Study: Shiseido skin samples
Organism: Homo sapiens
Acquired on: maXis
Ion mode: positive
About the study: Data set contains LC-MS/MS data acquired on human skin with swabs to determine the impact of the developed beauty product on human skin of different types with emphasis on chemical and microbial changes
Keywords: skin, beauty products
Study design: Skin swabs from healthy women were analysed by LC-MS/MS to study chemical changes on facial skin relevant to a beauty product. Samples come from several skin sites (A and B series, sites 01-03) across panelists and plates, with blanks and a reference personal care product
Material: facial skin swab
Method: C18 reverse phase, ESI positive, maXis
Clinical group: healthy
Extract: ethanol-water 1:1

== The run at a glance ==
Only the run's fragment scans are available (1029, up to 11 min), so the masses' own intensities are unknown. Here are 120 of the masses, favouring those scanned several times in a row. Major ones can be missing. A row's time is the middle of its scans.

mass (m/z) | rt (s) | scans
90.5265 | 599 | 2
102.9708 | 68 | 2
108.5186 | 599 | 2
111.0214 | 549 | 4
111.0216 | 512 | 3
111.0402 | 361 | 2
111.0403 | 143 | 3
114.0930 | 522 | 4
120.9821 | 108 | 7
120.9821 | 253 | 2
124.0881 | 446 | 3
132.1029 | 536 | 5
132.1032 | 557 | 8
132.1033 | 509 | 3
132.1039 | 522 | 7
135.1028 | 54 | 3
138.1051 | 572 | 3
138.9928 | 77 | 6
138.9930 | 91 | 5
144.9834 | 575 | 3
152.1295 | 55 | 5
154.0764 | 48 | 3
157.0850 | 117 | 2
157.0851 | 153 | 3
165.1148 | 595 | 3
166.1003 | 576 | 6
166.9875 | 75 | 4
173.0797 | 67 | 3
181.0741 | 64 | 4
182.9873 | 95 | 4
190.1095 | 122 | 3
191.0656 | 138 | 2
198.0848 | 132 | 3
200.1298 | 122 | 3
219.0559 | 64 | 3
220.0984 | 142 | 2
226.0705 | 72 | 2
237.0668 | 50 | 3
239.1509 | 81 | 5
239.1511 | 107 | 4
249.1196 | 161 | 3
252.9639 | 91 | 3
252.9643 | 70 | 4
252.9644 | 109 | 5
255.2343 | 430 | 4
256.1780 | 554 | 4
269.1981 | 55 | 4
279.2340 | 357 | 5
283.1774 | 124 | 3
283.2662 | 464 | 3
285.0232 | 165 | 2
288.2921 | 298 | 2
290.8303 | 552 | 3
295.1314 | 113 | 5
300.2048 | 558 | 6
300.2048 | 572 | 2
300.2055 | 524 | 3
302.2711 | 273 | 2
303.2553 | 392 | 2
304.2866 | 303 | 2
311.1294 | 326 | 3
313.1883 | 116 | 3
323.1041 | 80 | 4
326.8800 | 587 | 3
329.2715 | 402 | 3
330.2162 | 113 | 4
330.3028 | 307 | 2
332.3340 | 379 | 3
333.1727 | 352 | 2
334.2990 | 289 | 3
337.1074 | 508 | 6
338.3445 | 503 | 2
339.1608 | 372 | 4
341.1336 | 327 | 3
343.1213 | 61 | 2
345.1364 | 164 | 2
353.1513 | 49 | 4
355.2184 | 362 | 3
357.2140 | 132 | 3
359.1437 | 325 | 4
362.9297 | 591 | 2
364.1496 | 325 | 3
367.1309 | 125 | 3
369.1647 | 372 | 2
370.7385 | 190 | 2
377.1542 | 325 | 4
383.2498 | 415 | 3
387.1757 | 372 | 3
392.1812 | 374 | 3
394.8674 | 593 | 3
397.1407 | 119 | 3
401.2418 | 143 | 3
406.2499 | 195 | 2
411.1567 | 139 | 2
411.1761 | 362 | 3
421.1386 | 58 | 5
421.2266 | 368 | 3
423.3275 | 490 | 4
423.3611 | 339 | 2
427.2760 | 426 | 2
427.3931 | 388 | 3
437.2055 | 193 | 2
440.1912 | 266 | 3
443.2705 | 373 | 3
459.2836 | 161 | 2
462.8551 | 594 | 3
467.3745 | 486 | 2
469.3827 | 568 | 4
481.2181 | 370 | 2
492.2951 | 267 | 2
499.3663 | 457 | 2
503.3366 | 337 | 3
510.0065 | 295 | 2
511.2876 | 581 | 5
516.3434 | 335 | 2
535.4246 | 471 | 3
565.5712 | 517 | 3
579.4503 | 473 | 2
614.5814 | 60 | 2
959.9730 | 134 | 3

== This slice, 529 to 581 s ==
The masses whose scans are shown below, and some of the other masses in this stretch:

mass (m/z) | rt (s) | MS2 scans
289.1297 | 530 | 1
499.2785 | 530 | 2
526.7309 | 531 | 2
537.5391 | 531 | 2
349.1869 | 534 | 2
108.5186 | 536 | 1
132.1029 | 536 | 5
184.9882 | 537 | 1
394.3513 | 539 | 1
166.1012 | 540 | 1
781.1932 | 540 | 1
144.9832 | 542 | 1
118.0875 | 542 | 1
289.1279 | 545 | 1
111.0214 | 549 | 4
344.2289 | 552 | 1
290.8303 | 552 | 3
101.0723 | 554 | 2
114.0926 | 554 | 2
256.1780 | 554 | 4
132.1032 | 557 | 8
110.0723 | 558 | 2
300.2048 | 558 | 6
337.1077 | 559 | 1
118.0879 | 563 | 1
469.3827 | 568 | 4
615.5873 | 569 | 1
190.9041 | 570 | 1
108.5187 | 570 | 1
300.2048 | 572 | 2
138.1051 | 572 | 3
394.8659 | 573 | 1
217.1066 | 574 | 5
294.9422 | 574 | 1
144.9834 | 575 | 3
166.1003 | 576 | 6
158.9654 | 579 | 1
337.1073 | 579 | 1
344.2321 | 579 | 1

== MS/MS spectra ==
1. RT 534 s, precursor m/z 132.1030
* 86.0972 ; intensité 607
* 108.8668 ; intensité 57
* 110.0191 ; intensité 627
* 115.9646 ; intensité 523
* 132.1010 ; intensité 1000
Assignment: Likely formula C6H13NO2 ([M+H]+, ion C6H14NO2+).

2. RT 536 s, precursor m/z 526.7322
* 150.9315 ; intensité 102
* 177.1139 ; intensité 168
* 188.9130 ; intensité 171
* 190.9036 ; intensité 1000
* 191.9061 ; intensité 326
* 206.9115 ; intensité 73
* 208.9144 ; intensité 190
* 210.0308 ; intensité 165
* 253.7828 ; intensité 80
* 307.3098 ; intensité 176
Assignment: Likely inorganic or metal-containing ion. A better scan would help confirm this.

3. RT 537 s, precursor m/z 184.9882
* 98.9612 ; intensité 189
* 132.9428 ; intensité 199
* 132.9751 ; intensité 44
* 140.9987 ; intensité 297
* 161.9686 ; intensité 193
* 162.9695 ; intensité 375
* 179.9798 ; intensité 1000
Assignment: Likely inorganic or metal-containing ion. A better scan would help confirm this.

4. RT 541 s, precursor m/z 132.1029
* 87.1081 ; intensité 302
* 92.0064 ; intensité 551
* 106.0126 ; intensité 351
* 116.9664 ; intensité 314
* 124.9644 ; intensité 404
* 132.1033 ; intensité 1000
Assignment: Ion formula probably C6H14NO2+. Some main peaks are unassigned, so the spectrum may be mixed.

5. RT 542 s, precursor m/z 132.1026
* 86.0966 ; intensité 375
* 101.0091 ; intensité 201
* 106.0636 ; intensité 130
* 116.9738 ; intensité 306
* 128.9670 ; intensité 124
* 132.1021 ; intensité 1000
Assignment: Likely formula C6H13NO2 ([M+H]+, ion C6H14NO2+).

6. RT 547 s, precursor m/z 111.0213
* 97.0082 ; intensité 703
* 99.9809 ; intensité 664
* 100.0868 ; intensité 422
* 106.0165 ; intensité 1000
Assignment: Ion formula probably C2H8O3P+. A better scan would help confirm this.

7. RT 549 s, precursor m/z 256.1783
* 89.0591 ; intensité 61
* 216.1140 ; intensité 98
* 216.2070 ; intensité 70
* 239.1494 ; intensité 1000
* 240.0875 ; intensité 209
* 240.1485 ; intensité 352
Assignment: Likely pentaethylene glycol, OCCOCCOCCOCCOCCO (C10H22O6, [M+NH4]+). A better scan would help confirm this.
Ranked candidates for C10H22O6 [M+NH4]+:
  80% pentaethylene glycol, OCCOCCOCCOCCOCCO
  20% not listed
Annotated peaks:
  239.1494 C10H23O6+
  89.0591 C4H9O2+ (*CCOCCO)

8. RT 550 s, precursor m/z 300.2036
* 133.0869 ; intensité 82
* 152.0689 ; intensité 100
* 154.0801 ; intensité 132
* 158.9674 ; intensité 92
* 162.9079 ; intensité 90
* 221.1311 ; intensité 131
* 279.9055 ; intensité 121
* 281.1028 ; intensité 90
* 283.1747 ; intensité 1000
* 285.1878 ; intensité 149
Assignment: Likely Hexaethylene glycol, OCCOCCOCCOCCOCCOCCO (C12H26O7, [M+NH4]+). A better scan would help confirm this.
Ranked candidates for C12H26O7 [M+NH4]+:
  71% Hexaethylene glycol, OCCOCCOCCOCCOCCOCCO
  29% not listed
Annotated peaks:
  283.1747 C12H27O7+
  133.0869 C6H13O3+ (*CCOCCOCCO)

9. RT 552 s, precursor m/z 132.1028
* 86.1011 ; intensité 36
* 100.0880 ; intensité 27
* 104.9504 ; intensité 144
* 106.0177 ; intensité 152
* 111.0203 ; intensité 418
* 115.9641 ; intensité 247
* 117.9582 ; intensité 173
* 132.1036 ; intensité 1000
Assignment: Ion formula probably C6H14NO2+. A better scan would help confirm this.

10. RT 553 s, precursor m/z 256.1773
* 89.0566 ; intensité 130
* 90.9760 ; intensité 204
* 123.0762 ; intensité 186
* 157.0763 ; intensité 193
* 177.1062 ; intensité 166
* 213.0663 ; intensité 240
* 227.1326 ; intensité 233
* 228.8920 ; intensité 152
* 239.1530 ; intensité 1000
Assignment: The ion is C10H26NO6+. A better scan would help confirm this.

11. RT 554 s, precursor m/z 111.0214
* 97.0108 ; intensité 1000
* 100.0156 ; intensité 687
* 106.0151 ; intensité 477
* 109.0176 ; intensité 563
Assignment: Ion formula probably C2H8O3P+. A better scan would help confirm this.

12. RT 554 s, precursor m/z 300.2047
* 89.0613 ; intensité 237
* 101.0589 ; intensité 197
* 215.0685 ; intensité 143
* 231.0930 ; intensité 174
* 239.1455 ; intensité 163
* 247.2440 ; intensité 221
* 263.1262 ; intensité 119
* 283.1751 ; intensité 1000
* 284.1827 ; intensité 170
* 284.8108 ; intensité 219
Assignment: [M+NH4]+ of C12H26O7; best candidate, uncertain: Hexaethylene glycol, OCCOCCOCCOCCOCCOCCO. A better scan would help confirm this.
Ranked candidates for C12H26O7 [M+NH4]+:
  69% Hexaethylene glycol, OCCOCCOCCOCCOCCOCCO
  31% not listed
Annotated peaks:
  283.1751 C12H27O7+
  101.0589 C5H9O2+
  89.0613 C4H9O2+

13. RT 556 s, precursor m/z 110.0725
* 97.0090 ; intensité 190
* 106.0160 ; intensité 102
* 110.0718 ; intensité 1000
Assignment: Ion formula probably C5H8N3+. A better scan would help confirm this.

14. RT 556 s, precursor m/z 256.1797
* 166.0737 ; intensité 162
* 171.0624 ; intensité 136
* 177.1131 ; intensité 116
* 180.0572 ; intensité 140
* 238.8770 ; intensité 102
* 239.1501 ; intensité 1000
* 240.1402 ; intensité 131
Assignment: Formula: undetermined. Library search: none.

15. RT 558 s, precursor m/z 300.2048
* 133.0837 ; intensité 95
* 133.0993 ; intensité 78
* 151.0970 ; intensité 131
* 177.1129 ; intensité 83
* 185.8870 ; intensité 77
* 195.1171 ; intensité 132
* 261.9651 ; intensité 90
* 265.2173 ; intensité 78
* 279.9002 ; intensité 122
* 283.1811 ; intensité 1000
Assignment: Ranked ion formulas (unconfirmed): C18H26N3O+ 0.59. If right, neutral C18H25N3O, [M+H]+. If C18H26N3O+: peaks explained: 283.1811 C18H23N2O+, 195.1171 C15H15+. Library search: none.

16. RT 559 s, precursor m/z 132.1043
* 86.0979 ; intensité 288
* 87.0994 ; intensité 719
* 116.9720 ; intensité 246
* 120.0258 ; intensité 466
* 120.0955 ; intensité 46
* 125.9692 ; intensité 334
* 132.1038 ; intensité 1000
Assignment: Losses from the precursor: CH2O2 to 86.0979. Small ions: 86.0979 C5H12N+. Often a marker: 86.0979 (leucine or isoleucine immonium); isomers are possible. Formula: undetermined. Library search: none.

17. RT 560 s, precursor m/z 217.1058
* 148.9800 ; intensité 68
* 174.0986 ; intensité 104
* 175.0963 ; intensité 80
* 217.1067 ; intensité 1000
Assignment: Likely inorganic or metal-containing ion. A better scan would help confirm this.

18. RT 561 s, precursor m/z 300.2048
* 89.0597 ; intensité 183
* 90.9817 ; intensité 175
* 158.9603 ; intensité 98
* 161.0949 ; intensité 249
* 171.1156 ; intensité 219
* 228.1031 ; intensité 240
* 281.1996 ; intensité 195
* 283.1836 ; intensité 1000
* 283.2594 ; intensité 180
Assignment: Ion formula probably C12H30NO7+. A better scan would help confirm this. Some main peaks are unassigned, so the spectrum may be mixed.

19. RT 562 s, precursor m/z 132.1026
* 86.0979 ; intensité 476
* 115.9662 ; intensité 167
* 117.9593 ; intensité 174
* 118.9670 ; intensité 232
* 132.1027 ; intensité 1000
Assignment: Likely formula C6H13NO2 ([M+H]+, ion C6H14NO2+).

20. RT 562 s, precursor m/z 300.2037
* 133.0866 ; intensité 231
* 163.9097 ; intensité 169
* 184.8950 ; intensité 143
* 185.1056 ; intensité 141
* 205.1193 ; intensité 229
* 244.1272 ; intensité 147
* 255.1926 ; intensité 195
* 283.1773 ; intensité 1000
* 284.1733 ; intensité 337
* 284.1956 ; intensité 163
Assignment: The ion is C12H30NO7+. A better scan would help confirm this.
Annotated peaks:
  284.1733 C11H26NO7+
  283.1773 C12H27O7+
  133.0866 C6H13O3+

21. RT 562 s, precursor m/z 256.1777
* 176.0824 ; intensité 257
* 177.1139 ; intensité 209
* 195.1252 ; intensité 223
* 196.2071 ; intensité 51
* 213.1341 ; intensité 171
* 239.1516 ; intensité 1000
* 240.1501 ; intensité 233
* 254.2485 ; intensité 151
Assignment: Likely pentaethylene glycol, OCCOCCOCCOCCOCCO (C10H22O6, [M+NH4]+). A better scan would help confirm this.
Ranked candidates for C10H22O6 [M+NH4]+:
  77% pentaethylene glycol, OCCOCCOCCOCCOCCO
  23% not listed
Annotated peaks:
  239.1516 C10H23O6+
  195.1252 C8H19O5+ (*OCCOCCOCCOCCO)
  177.1139 C8H17O4+ (*CCOCCOCCOCCO)

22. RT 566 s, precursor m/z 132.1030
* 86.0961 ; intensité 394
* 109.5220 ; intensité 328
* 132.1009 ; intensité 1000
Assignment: Likely formula C6H13NO2 ([M+H]+, ion C6H14NO2+). Class: Carboxylic acids and derivatives. A better scan would help confirm this.
Ranked candidates for C6H13NO2 [M+H]+:
  40% Leucine, CC(C)CC(N)C(=O)O
  5% Isoleucine, CCC(C)C(N)C(=O)O
  55% not listed
Annotated peaks:
  132.1009 C6H14NO2+ precursor
  86.0961 C5H12N+

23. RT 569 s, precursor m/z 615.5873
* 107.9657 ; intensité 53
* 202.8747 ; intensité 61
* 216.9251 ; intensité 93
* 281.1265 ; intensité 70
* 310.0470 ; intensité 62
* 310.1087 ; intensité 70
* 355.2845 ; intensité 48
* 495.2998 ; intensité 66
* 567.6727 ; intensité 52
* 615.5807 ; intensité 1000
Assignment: Ion formula probably C38H76N2NaO2+. Another ion of the same compound would help confirm this.

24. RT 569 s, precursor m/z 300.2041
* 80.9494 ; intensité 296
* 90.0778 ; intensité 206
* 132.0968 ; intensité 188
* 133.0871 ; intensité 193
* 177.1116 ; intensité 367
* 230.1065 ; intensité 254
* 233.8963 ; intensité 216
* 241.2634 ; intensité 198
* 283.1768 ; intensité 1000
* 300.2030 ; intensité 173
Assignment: Ion formula probably C12H30NO7+. A better scan would help confirm this. Some main peaks are unassigned, so the spectrum may be mixed.

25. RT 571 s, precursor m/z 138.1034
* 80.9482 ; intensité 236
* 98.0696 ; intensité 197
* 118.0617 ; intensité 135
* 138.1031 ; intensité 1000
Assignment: The ion is C7H12N3+. A better scan would help confirm this.

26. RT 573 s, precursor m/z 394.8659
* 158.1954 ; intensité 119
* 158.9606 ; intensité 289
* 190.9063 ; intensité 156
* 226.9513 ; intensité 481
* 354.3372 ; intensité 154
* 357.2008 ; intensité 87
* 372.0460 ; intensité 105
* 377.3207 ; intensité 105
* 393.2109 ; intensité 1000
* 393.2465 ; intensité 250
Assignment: Likely salt cluster ion: C3H7O8Cl2Na5K+. A better scan would help confirm this.

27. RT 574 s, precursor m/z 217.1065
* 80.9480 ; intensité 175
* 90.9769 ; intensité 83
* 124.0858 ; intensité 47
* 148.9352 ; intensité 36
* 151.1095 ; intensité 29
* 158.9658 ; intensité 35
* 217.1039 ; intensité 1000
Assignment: Likely inorganic or metal-containing ion.

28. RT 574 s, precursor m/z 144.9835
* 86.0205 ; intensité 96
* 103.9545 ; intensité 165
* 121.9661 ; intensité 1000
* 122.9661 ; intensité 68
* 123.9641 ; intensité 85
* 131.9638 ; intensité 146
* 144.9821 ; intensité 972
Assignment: Ion formula probably C5H2N2NaS+. A better scan would help confirm this. Some main peaks are unassigned, so the spectrum may be mixed.

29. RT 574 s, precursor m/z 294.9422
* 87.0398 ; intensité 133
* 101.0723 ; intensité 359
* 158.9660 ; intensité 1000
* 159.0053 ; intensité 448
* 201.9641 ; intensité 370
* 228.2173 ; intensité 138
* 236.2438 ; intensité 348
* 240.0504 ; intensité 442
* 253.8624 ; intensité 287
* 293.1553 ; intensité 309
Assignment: Likely salt cluster ion. A better scan would help confirm this.

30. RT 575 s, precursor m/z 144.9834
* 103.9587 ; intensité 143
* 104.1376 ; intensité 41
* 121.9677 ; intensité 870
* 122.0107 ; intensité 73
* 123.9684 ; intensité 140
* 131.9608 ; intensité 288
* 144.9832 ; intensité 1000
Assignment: Ion formula probably C5H2N2NaS+. A better scan would help confirm this. Some main peaks are unassigned, so the spectrum may be mixed.

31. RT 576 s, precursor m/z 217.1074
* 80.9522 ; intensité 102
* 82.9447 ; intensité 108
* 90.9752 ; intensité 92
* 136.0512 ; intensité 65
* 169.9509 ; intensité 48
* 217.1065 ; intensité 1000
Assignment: Likely inorganic or metal-containing ion. A better scan would help confirm this.

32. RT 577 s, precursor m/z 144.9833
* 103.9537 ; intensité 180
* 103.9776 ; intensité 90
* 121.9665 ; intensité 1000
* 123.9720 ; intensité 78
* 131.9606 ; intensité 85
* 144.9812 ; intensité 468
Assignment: Ion formula probably C5H2N2NaS+. A better scan would help confirm this. Some main peaks are unassigned, so the spectrum may be mixed.

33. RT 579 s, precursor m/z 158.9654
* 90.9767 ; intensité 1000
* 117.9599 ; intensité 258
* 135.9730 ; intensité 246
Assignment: Likely salt cluster ion.

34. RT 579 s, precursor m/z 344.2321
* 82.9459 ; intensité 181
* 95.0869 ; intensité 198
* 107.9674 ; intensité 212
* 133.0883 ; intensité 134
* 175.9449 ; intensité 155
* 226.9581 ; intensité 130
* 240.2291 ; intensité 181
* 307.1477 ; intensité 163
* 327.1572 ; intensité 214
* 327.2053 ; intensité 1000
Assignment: Losses from the precursor: NH3 to 327.2053. Small ions: 95.0869 C7H11+. Formula: undetermined. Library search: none.

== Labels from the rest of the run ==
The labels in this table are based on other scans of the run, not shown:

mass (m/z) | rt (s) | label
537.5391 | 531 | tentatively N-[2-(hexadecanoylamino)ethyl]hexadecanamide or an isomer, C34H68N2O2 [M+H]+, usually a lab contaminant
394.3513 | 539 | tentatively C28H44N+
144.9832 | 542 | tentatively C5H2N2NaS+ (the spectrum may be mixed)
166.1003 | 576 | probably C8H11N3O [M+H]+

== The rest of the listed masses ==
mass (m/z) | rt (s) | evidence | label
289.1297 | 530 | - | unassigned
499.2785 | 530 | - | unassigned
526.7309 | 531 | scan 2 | probably an inorganic or metal-containing ion
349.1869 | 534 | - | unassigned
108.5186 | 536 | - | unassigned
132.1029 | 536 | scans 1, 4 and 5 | probably C6H13NO2 [M+H]+
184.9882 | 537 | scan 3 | probably an inorganic or metal-containing ion
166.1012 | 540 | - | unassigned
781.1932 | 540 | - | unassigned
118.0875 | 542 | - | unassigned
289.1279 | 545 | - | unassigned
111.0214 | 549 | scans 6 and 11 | tentatively C2H8O3P+
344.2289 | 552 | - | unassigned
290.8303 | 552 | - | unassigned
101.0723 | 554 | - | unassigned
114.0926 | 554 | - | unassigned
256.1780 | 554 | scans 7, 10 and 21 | likely pentaethylene glycol, C10H22O6 [M+NH4]+, usually a lab contaminant
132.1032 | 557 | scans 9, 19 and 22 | probably C6H13NO2 [M+H]+
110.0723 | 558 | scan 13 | tentatively C5H8N3+
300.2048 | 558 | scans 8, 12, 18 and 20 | likely Hexaethylene glycol, C12H26O7 [M+NH4]+, usually a lab contaminant
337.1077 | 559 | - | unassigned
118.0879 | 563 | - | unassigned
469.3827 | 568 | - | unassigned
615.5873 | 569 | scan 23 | tentatively C38H76N2NaO2+
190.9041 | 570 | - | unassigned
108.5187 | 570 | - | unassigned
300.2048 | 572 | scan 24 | tentatively C12H30NO7+ (the spectrum may be mixed)
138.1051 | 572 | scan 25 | probably C7H12N3+
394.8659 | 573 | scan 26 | probably a salt cluster ion
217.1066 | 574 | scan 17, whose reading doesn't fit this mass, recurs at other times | unassigned (perhaps background, or a peak's tail)
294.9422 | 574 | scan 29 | probably a salt cluster ion
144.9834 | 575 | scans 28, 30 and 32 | tentatively C5H2N2NaS+ (the spectrum may be mixed)
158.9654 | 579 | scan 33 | probably a salt cluster ion
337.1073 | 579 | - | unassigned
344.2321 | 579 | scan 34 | unassigned